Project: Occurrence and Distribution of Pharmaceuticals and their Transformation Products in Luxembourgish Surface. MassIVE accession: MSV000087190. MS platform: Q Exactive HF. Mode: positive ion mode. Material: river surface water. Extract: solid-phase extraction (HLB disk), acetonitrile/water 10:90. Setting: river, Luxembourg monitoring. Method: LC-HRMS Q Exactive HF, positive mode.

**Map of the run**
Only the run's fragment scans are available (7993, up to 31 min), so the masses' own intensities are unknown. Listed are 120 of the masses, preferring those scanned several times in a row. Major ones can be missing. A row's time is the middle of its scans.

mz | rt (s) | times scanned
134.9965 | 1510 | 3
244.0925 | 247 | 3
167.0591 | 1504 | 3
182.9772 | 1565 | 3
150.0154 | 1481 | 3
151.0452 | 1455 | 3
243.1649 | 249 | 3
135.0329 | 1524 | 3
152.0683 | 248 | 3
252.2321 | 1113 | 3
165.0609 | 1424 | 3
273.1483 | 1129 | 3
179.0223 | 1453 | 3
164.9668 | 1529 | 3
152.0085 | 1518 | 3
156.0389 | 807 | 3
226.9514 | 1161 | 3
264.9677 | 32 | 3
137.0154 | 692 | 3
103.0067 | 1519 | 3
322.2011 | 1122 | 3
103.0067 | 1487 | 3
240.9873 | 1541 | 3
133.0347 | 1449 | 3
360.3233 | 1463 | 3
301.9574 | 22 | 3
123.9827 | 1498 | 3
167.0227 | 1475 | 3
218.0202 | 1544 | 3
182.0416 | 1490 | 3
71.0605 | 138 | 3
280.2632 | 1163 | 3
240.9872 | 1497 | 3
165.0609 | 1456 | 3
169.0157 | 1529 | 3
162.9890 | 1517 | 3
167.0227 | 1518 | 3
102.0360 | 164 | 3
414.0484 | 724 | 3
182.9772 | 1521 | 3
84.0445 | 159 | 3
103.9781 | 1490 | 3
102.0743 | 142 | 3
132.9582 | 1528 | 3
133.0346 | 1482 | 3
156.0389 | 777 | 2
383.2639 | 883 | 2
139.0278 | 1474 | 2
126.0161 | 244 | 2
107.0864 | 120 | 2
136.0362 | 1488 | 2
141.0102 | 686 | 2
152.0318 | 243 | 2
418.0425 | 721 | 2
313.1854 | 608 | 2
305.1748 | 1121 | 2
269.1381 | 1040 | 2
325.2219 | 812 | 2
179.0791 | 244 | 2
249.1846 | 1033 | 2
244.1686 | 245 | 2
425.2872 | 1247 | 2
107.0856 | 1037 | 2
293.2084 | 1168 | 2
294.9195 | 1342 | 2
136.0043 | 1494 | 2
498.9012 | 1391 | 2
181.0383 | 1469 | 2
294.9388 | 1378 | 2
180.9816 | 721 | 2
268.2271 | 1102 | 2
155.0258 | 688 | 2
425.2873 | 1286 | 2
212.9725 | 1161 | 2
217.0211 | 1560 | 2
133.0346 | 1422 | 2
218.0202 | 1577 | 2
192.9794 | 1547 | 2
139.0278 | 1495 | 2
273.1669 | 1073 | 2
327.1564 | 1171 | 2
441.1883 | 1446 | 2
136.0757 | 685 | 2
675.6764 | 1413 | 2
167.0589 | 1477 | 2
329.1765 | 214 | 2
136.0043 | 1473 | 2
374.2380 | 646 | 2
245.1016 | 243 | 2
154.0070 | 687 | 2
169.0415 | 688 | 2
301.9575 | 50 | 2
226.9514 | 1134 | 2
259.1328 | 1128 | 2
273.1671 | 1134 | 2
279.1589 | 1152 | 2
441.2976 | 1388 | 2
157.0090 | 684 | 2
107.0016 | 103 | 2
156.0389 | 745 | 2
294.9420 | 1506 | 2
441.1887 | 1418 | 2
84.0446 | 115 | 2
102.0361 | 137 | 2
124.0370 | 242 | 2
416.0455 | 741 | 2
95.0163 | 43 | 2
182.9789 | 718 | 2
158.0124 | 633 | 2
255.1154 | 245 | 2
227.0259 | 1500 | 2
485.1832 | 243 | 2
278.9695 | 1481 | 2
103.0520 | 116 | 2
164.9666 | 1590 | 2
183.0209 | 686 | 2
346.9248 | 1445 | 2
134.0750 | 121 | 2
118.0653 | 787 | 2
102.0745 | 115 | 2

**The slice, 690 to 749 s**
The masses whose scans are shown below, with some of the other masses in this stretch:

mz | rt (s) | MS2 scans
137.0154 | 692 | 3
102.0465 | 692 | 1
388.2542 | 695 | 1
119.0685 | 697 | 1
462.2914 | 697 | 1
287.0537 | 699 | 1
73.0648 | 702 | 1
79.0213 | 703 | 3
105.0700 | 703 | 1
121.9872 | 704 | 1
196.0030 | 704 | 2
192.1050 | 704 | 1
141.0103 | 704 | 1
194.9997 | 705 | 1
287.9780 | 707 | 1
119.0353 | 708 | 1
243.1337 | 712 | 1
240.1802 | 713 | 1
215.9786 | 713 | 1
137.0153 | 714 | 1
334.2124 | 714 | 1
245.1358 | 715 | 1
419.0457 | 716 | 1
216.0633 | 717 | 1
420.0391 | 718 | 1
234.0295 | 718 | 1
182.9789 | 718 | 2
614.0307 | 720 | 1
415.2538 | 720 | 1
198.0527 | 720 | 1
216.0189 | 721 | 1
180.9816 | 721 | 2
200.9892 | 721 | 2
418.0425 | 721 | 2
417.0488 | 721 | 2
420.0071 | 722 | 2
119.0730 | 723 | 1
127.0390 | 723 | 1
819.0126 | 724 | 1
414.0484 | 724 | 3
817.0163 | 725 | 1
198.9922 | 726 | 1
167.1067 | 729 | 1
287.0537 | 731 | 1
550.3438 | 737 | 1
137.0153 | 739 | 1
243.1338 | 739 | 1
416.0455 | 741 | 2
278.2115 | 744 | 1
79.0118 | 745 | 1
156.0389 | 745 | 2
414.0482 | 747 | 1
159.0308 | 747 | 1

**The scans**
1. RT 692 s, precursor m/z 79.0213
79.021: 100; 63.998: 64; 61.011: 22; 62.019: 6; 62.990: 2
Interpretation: [M+H]+ of C2H6OS: Dimethyl sulfoxide, C[S+](C)[O-]. Confidence 0.90.
Structure candidates for C2H6OS [M+H]+, most likely first:
Dimethyl sulfoxide, C[S+](C)[O-]: 90%
other: 10%
Annotated peaks:
79.021: C2H7OS+ precursor
61.011: C2H5S+

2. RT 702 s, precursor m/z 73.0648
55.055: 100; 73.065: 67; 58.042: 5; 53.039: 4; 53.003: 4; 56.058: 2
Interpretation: Ion C4H9O+, likely [M+H]+ of C4H8O; structure open. Confidence 0.95.
Structure candidates for C4H8O [M+H]+, most likely first:
Butanone, CCC(C)=O: 47%
2-methylpropanal, CC(C)C=O: 11%
other: 42%
Annotated peaks:
73.065: C4H9O+ precursor
55.055: C4H7+

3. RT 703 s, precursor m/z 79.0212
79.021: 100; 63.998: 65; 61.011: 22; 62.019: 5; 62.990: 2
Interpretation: [M+H]+ of C2H6OS: Dimethyl sulfoxide, C[S+](C)[O-]. Confidence 0.90.
Structure candidates for C2H6OS [M+H]+, most likely first:
Dimethyl sulfoxide, C[S+](C)[O-]: 90%
other: 10%
Annotated peaks:
79.021: C2H7OS+ precursor
61.011: C2H5S+

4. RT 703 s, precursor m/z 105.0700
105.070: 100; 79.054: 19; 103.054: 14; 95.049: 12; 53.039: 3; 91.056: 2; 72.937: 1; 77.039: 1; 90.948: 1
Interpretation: Composition C8H9+; not identified further.

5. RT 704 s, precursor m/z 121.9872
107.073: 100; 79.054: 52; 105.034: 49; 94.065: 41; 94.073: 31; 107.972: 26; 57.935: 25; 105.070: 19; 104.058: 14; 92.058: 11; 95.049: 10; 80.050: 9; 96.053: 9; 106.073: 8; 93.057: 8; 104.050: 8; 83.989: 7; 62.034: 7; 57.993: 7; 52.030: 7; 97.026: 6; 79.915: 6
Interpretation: Unknown.

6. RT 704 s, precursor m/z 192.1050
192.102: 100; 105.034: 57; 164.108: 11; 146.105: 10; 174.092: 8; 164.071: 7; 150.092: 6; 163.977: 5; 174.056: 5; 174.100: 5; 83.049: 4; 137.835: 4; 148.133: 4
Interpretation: Formula candidates: C8H18NO2S+ 0.37.

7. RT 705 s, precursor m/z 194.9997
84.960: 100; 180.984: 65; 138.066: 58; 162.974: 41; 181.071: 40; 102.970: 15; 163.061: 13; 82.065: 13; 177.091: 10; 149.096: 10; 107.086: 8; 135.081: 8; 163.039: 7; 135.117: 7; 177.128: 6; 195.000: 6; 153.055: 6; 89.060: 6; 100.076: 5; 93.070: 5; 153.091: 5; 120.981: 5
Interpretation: Reads as inorganic or metal-containing ion. Confidence 0.80.

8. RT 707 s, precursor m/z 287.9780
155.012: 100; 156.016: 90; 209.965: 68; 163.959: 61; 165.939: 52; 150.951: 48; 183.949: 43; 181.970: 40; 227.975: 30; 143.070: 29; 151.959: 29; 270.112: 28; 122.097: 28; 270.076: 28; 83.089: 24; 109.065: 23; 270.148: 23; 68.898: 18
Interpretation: Unknown.

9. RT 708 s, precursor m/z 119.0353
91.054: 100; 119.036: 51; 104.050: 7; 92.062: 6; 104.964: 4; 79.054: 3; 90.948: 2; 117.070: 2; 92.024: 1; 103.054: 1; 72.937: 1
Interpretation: No annotation.

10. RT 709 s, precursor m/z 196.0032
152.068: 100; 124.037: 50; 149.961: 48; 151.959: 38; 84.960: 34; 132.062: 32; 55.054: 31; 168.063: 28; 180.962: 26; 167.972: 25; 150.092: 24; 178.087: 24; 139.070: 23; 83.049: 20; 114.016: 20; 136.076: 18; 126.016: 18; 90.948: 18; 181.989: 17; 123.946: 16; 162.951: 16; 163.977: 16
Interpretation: Reads as inorganic or metal-containing ion. Confidence 0.80.

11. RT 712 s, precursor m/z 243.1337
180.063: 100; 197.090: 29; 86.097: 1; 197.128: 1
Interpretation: Best ion formula, uncertain: C11H19N2O4+. The call may need more than this one scan. Some main peaks are unassigned, so the spectrum may be mixed.

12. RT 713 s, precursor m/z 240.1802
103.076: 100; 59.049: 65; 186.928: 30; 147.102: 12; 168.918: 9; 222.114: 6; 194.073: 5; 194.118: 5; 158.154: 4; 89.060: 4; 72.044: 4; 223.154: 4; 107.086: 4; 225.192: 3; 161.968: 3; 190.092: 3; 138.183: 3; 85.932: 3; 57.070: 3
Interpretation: [M+NH4]+ of C10H22O5: Tetraglyme, COCCOCCOCCOCCOC. Confidence 0.95.
Structure candidates for C10H22O5 [M+NH4]+, most likely first:
Tetraglyme, COCCOCCOCCOCCOC: 95%
other: 5%
Annotated peaks:
158.154: C9H20NO+
147.102: C7H15O3+ (piece *CCOCCOCCOC)
103.076: C5H11O2+ (piece *CCOCCOC)
89.060: C4H9O2+ (piece *COCCOC)
59.049: C3H7O+

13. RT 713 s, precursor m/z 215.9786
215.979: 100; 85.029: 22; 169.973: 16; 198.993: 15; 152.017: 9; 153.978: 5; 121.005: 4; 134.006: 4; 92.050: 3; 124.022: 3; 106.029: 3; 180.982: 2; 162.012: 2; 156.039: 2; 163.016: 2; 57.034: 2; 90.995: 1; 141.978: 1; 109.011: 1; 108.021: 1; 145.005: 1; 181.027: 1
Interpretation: [M+H]+ of C7H5NO3S2; best candidate, uncertain: 2-Benzothiazolesulfonic acid, O=S(=O)(O)c1nc2ccccc2s1. Confidence 0.52.
Structure candidates for C7H5NO3S2 [M+H]+, most likely first:
2-Benzothiazolesulfonic acid, O=S(=O)(O)c1nc2ccccc2s1: 52%
other: 48%
Annotated peaks:
215.979: C7H6NO3S2+ precursor
169.973: C6H4NOS2+
153.978: C6H4NS2+
152.017: C7H6NOS+
134.006: C7H4NS+
124.022: C6H6NS+
106.029: C6H4NO+
92.050: C6H6N+
85.029: C4H5O2+

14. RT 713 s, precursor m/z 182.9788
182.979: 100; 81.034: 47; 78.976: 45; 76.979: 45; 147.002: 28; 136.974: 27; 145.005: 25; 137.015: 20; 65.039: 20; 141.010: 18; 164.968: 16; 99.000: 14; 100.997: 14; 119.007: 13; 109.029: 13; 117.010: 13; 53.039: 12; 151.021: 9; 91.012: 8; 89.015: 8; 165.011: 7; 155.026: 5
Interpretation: Best ion formula, uncertain: C6H7Cl2O2+. The selected precursor is its M+2 isotope peak.

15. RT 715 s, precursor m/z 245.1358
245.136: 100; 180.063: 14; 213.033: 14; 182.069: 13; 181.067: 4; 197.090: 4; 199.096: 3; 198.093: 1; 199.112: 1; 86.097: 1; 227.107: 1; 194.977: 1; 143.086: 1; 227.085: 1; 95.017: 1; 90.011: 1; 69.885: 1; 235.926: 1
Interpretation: Elutes with scan 12, and the two masses fit one molecule, C10H22O5, as [M+NH4]+ there and [M+Na]+ here. Going by this scan only: Low-mass fragments fit 143.086 C11H11+, 86.097 C5H12N+.

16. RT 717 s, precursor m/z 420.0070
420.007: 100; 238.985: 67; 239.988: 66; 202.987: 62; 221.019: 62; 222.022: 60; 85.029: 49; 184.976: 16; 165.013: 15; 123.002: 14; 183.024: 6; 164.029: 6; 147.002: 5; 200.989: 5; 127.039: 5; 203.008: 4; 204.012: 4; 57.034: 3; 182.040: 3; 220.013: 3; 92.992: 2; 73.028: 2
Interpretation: Likely Sucralose, OCC1OC(OC2(CCl)OC(CCl)C(O)C2O)C(O)C(O)C1Cl or a close isomer (C12H19Cl3O8, [M+Na]+). Confidence 0.71. Class: Organooxygen compounds. The selected precursor is its M+1 isotope peak.

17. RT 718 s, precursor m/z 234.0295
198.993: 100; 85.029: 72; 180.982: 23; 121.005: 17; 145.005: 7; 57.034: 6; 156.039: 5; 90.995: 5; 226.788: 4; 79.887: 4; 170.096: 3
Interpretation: Reads as metal adduct ion. Confidence 0.51.

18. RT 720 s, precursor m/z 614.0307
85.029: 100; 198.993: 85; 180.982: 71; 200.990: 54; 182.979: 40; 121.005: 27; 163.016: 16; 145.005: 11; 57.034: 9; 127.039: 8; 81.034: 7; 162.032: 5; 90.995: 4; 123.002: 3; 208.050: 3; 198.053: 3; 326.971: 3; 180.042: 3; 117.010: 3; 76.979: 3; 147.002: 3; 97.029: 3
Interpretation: Low-mass fragments fit 127.039 C6H7O3+, 85.029 C4H5O2+, 81.034 C5H5O+, 57.034 C3H5O+.

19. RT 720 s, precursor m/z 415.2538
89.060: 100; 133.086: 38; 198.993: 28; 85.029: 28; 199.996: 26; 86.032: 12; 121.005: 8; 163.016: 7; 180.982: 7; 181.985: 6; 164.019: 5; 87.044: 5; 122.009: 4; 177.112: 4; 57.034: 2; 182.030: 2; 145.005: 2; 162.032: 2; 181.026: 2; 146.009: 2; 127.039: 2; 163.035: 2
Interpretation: [M+H]+ of C18H38O10, probably Nonaethylene glycol, OCCOCCOCCOCCOCCOCCOCCOCCOCCO. Confidence 0.82.
Structure candidates for C18H38O10 [M+H]+, most likely first:
Nonaethylene glycol, OCCOCCOCCOCCOCCOCCOCCOCCOCCO: 82%
COCOCOCCCOCOCCCOCOCCCOCCOCCO: 3%
OCCOCCOCCOCC(COCCO)COCCOCCOCCO: 3%
other: 12%
Annotated peaks:
133.086: C6H13O3+ (piece *CCOCCOCCO)
89.060: C4H9O2+ (piece *CCOCCO)
87.044: C4H7O2+
85.029: C4H5O2+

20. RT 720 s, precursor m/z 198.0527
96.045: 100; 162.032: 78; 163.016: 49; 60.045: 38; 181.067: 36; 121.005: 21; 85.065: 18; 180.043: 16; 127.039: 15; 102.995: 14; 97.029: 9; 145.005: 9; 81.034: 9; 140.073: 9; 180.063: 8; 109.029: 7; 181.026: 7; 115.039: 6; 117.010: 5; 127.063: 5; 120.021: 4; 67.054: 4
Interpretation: Reads as metal adduct ion. Confidence 0.54.

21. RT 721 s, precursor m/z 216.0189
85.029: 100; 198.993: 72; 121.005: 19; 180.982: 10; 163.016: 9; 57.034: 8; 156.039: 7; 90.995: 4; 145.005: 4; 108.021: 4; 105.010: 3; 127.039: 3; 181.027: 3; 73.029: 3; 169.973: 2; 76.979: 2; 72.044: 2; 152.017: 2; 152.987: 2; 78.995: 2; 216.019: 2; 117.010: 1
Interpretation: Reads as metal adduct ion. Confidence 0.52.

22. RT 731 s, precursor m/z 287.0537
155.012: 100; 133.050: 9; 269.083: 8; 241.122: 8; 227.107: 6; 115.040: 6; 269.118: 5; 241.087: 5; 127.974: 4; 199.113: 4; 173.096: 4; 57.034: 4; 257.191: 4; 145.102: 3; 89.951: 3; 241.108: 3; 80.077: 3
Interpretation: Ion C10H12ClN4O4+, likely [M+H]+ of C10H11ClN4O4; structure open. Confidence 0.77.
Annotated peaks:
155.012: C5H4ClN4+
133.050: C5H9O4+
115.040: C5H7O3+

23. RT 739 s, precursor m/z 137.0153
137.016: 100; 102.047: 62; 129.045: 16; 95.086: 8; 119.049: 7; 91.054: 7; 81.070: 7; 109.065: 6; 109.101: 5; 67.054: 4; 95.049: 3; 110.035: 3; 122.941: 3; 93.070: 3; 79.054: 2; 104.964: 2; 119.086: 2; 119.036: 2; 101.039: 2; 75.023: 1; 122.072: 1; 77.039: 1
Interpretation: No confident match or formula.

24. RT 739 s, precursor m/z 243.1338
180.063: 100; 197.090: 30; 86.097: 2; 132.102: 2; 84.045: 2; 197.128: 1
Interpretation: Best ion formula, uncertain: C11H19N2O4+. The call may need more than this one scan. Some main peaks are unassigned, so the spectrum may be mixed.

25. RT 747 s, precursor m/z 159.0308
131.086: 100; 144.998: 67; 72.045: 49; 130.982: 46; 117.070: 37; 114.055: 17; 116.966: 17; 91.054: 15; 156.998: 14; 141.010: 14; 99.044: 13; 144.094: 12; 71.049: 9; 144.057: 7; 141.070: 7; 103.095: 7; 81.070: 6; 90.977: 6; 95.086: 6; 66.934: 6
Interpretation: Low-mass fragments fit 99.044 C5H7O2+, 72.045 C3H6NO+, 71.049 C4H7O+.

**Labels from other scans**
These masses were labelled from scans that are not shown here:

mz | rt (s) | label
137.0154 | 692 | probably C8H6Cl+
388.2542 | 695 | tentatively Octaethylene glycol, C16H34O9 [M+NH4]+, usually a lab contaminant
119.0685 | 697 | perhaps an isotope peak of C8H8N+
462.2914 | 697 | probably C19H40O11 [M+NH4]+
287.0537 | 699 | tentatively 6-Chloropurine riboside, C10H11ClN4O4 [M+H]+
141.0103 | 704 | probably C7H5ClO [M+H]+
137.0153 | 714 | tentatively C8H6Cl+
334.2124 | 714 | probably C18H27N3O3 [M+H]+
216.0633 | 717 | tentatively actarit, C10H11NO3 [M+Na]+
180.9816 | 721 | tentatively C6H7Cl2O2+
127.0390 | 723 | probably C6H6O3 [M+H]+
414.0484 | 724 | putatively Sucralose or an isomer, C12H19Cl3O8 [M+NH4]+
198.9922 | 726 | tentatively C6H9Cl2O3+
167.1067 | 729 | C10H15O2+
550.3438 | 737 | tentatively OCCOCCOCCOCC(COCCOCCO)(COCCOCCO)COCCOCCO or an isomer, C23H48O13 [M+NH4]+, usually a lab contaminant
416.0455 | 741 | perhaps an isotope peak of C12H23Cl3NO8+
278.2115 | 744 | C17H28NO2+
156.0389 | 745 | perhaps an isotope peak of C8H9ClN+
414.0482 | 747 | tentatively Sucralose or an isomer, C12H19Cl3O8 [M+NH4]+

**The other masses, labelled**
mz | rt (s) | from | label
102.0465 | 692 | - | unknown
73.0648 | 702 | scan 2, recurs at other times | probably C4H8O [M+H]+ (perhaps background, or a peak's tail)
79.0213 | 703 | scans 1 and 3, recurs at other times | Dimethyl sulfoxide, C2H6OS [M+H]+, usually a lab contaminant (perhaps background, or a peak's tail)
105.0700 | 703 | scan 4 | probably C8H9+
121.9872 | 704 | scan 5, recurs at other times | unknown (perhaps background, or a peak's tail)
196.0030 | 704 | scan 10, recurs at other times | probably an inorganic or metal-containing ion (perhaps background, or a peak's tail)
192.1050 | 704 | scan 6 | unknown
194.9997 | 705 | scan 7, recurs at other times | probably an inorganic or metal-containing ion (perhaps background, or a peak's tail)
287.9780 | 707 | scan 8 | unknown
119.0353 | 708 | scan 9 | unknown
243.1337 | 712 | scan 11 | tentatively C11H19N2O4+ (the spectrum may be mixed)
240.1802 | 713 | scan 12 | Tetraglyme, C10H22O5 [M+NH4]+, usually a lab contaminant
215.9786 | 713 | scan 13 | tentatively 2-Benzothiazolesulfonic acid, C7H5NO3S2 [M+H]+, usually a lab contaminant
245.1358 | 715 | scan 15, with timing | probably [M+Na]+ of the molecule that gives 240.1802 (Tetraglyme), usually a lab contaminant
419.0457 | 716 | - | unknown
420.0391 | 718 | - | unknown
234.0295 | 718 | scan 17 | probably a metal adduct ion
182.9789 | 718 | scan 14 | perhaps an isotope peak of C6H7Cl2O2+
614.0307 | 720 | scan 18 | unknown
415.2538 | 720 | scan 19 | likely Nonaethylene glycol, C18H38O10 [M+H]+, usually a lab contaminant
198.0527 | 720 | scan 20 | probably a metal adduct ion
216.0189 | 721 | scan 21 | probably a metal adduct ion
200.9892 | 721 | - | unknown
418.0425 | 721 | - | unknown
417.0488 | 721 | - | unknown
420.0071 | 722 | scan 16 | perhaps an isotope peak of C12H19Cl3NaO8+
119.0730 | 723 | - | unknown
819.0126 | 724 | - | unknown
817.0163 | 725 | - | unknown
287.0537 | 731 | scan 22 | probably C10H11ClN4O4 [M+H]+
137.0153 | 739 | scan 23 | unknown
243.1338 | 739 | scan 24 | tentatively C11H19N2O4+ (the spectrum may be mixed)
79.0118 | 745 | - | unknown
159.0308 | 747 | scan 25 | unknown

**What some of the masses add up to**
- At 713 s, 2 masses probably come from one molecule, Tetraglyme (C10H22O5), usually a lab contaminant: 240.1802 [M+NH4]+ and 245.1358 [M+Na]+.